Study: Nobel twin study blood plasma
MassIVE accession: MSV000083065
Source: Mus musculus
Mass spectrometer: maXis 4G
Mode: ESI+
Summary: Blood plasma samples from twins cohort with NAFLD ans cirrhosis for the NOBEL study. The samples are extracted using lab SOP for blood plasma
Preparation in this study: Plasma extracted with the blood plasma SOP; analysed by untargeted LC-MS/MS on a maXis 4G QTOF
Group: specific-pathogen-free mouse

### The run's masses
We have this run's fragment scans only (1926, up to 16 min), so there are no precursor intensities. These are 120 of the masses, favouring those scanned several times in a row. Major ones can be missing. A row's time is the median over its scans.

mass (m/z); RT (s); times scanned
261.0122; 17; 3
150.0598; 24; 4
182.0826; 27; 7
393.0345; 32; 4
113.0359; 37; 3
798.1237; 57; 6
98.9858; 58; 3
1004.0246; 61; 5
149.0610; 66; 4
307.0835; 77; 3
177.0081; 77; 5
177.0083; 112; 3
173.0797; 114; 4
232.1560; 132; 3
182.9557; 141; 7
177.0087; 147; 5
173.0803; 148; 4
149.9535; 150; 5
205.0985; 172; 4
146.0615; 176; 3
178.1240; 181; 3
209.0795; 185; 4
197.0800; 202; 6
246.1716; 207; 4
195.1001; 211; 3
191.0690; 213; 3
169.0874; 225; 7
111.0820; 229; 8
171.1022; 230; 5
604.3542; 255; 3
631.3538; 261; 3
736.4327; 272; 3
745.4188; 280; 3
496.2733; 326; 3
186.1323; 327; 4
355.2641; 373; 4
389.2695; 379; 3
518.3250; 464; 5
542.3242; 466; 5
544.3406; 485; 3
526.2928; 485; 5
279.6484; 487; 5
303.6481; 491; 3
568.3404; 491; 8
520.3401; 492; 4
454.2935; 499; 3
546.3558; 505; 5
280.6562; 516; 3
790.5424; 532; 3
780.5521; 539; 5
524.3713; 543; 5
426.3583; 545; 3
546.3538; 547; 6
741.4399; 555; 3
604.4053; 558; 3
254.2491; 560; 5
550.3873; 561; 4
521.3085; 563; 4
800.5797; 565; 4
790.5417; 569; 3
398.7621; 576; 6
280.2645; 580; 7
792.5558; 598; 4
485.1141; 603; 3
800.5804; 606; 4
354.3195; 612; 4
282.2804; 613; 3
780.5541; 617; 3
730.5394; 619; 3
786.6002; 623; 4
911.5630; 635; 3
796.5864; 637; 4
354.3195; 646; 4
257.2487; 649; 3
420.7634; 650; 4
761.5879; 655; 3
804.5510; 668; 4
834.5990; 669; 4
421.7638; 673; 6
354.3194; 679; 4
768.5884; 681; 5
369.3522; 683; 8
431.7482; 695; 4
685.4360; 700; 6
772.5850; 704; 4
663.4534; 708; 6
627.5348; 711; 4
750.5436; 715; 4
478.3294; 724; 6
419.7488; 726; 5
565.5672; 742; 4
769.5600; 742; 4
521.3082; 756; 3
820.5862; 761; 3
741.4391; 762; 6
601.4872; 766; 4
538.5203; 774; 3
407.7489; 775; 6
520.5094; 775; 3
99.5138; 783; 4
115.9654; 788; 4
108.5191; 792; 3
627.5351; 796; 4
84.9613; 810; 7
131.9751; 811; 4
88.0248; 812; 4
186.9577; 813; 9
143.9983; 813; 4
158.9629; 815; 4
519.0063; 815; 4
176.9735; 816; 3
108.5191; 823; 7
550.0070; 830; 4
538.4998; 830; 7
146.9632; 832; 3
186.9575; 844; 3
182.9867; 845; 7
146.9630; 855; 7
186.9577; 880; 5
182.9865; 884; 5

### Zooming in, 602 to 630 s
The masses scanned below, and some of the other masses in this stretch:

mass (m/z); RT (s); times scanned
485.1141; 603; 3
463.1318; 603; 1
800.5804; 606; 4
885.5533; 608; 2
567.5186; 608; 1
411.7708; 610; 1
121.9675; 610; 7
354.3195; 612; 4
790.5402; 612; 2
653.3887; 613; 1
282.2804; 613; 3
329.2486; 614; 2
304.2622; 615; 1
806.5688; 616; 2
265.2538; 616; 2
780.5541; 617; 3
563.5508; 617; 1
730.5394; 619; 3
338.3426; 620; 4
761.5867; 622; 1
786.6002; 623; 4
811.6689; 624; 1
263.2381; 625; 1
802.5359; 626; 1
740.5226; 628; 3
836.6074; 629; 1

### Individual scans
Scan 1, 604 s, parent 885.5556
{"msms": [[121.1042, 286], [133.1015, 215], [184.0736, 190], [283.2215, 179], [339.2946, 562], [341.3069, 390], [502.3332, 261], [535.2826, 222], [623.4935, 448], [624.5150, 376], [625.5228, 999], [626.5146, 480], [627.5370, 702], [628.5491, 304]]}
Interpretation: Tentatively the lipid PI 38:5 (C47H81O13P, [M+H]+). This scan alone may not settle the call.
Assigned peaks: 628.5491 C41H72O4+•; 627.5370 C41H71O4+; 623.4935 C37H67O7+; 341.3069 C21H41O3+; 133.1015 C10H13+

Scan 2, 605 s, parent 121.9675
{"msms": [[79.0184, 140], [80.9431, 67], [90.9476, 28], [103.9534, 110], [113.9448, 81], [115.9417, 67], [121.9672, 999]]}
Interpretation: Likely inorganic or metal-containing ion.

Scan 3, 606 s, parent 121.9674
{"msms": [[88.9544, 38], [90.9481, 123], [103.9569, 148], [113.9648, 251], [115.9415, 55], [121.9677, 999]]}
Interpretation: Likely inorganic or metal-containing ion.

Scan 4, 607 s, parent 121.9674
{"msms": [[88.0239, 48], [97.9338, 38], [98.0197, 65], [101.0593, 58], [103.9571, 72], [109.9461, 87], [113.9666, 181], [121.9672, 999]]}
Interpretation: Likely inorganic or metal-containing ion.

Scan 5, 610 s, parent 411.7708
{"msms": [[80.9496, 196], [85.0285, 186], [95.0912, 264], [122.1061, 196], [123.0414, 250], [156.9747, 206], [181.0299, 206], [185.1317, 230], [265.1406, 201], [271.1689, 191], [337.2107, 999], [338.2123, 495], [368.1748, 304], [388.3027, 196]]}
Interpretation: Not annotated.

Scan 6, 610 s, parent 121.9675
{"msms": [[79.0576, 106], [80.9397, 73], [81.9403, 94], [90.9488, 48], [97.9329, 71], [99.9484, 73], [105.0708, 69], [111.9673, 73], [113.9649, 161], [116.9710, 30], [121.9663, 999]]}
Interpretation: Likely inorganic or metal-containing ion.

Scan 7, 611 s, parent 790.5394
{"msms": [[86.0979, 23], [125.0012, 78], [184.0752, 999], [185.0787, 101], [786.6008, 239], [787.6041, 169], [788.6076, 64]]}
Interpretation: The ion is C45H77NO8P+.
Assigned peaks: 184.0752 C5H15NO4P+; 125.0012 C2H6O4P+

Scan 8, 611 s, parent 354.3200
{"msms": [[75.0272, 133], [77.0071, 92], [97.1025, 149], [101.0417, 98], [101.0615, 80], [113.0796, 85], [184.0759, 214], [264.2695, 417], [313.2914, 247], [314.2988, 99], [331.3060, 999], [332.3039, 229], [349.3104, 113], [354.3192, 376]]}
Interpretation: Not annotated.

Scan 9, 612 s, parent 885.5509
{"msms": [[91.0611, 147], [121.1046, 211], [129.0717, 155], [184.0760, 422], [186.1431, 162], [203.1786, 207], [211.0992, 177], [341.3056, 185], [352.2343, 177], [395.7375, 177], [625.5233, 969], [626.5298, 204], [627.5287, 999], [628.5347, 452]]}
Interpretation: No annotation.

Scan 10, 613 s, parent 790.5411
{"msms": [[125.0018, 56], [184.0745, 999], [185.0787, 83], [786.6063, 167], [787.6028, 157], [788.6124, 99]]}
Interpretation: The ion is C45H77NO8P+. Class: Glycerophospholipids.
Assigned peaks: 184.0745 C5H15NO4P+; 125.0018 C2H6O4P+

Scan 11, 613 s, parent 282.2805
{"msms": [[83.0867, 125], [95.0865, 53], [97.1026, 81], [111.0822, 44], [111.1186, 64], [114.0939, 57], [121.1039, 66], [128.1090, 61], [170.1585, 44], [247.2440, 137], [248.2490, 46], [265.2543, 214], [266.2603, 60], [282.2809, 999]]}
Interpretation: Ion C18H36NO+, likely [M+H]+ of C18H35NO; structure open. Class: Fatty Acyls.
Assigned peaks: 282.2809 C18H36NO+ precursor; 265.2543 C18H33O+ (NH3 lost); 247.2440 C18H31+ (H2O + NH3 lost); 128.1090 C7H14NO+; 111.1186 C8H15+; 111.0822 C7H11O+; 97.1026 C7H13+; 95.0865 C7H11+; 83.0867 C6H11+

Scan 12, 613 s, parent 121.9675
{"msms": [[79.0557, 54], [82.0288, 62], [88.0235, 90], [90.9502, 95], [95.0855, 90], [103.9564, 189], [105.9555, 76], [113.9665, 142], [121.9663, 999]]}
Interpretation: Likely inorganic or metal-containing ion.

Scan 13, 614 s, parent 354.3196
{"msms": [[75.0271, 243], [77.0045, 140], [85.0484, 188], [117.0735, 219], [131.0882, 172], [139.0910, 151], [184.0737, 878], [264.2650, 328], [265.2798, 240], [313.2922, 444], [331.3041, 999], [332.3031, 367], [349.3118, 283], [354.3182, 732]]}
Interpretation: Unknown.

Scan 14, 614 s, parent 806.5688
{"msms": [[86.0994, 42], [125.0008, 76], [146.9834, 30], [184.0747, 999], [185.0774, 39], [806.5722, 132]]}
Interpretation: Ion C46H81NO8P+, likely [M+H]+ of C46H80NO8P; structure open.
Assigned peaks: 806.5722 C46H81NO8P+ precursor; 184.0747 C5H15NO4P+; 125.0008 C2H6O4P+

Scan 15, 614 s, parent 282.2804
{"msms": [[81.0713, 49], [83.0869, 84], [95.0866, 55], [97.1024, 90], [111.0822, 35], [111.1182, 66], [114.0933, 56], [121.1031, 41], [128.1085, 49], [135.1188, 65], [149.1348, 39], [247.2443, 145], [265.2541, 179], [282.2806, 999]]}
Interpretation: Tentatively the lipid FA 18:1 amide (C18H35NO, [M+H]+).
Assigned peaks: 282.2806 C18H36NO+ precursor; 265.2541 C18H33O+ (NH3 lost); 247.2443 C18H31+ (H2O + NH3 lost); 135.1188 C10H15+; 128.1085 C7H14NO+; 121.1031 C9H13+; 111.1182 C8H15+; 111.0822 C7H11O+; 97.1024 C7H13+; 95.0866 C7H11+; 83.0869 C6H11+; 81.0713 C6H9+

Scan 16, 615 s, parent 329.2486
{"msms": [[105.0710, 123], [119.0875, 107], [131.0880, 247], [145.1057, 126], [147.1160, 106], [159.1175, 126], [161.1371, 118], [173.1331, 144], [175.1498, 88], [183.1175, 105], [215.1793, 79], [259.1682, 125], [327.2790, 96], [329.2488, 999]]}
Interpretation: The ion is C22H33O2+.

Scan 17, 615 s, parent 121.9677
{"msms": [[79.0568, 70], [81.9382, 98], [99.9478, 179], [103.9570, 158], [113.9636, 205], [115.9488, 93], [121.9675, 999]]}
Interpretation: Likely inorganic or metal-containing ion. This scan alone may not settle the call.

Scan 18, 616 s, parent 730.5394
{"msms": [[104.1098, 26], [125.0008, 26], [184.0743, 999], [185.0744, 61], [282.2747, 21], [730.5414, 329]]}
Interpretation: Fragments are those of a phosphatidylcholine. Mass fits PC 32:2, C40H76NO8P, as [M+H]+.
Assigned peaks: 730.5414 C40H77NO8P+ precursor; 184.0743 C5H15NO4P+

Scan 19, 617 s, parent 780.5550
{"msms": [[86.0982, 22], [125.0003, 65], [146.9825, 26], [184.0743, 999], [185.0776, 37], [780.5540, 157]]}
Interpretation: The ion is C42H80NNaO8P+. This ion alone may not settle the call.

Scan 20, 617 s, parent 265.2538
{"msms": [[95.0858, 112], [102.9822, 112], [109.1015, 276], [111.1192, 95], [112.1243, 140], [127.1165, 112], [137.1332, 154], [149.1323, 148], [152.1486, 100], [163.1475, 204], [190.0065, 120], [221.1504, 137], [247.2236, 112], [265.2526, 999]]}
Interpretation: Comes out with scan 15, and the two masses fit one molecule, C18H35NO, as [M+H]+ there and [M+H-NH3]+ here. Going by this scan only: Unknown.

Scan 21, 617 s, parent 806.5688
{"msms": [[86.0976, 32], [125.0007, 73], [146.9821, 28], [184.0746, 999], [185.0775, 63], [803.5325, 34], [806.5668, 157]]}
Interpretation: Ion C46H81NO8P+, likely [M+H]+ of C46H80NO8P; structure open.
Assigned peaks: 806.5668 C46H81NO8P+ precursor; 184.0746 C5H15NO4P+; 125.0007 C2H6O4P+

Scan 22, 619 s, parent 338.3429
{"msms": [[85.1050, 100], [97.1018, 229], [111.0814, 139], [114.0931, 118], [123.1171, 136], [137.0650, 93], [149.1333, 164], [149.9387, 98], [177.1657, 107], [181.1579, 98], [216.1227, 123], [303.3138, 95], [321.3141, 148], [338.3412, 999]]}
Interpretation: No confident match or formula.

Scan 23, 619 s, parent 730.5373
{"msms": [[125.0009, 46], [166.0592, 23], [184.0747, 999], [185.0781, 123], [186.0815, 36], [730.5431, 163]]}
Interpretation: PC 32:2, C40H76NO8P, [M+H]+; phosphatidylcholine by its class-specific fragments.
Assigned peaks: 730.5431 C40H77NO8P+ precursor; 184.0747 C5H15NO4P+; 125.0009 C2H6O4P+

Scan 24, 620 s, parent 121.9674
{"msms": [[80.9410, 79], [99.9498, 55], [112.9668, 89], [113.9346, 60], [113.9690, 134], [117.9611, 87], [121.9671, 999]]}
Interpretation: Likely inorganic or metal-containing ion.

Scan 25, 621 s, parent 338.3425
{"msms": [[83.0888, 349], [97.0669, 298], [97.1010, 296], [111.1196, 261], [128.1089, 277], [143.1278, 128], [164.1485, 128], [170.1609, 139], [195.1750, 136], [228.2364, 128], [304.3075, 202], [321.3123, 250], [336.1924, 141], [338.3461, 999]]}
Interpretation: The ion is C22H44NO+. This scan alone may not settle the call.

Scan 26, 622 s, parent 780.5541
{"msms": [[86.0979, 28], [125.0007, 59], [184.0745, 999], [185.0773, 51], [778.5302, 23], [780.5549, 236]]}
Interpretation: The ion is C42H80NNaO8P+. This ion alone may not settle the call.

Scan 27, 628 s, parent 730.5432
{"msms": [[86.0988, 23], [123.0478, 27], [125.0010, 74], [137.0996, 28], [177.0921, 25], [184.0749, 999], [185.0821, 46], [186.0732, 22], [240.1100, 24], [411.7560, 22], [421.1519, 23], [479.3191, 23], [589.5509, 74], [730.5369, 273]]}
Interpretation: PC 32:2, C40H76NO8P, [M+H]+; phosphatidylcholine by its class-specific fragments.
Assigned peaks: 730.5369 C40H77NO8P+ precursor; 185.0821 C9H13O4+; 184.0749 C5H15NO4P+; 125.0010 C2H6O4P+

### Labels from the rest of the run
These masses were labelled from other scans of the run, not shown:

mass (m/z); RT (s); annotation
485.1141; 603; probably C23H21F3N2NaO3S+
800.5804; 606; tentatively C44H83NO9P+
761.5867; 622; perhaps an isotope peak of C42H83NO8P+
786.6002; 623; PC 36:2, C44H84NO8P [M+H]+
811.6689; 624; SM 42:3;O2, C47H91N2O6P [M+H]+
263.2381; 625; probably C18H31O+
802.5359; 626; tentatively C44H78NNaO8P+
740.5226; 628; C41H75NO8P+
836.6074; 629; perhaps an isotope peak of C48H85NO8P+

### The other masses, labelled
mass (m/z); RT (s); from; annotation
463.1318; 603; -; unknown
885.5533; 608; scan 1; tentatively PI 38:5, C47H81O13P [M+H]+
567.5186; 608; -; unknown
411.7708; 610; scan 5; unknown
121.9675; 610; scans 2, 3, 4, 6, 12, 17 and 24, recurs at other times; probably an inorganic or metal-containing ion (perhaps background, or a peak's tail)
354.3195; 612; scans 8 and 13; unknown
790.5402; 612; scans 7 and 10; C45H77NO8P+
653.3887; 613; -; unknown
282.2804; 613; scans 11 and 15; tentatively FA 18:1 amide, C18H35NO [M+H]+, usually a lab contaminant
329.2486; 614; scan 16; probably C22H33O2+
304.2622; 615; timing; probably [M+Na]+ of the molecule that gives 282.2804 (tentatively FA 18:1 amide), usually a lab contaminant
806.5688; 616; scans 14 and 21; probably C46H80NO8P [M+H]+
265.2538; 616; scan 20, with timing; probably [M+H-NH3]+ of the molecule that gives 282.2804 (tentatively FA 18:1 amide), usually a lab contaminant
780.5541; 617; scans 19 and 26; probably C42H80NNaO8P+
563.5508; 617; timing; probably [2M+H]+ of the molecule that gives 282.2804 (tentatively FA 18:1 amide), usually a lab contaminant
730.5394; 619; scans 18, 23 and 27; PC 32:2, C40H76NO8P [M+H]+
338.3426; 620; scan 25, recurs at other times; probably C22H44NO+ (perhaps background, or a peak's tail)

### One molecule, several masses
- At 613 s, 4 masses probably come from one molecule, tentatively FA 18:1 amide (C18H35NO), usually a lab contaminant: 282.2804 [M+H]+, 304.2622 [M+Na]+, 563.5508 [2M+H]+ and 265.2538 [M+H-NH3]+.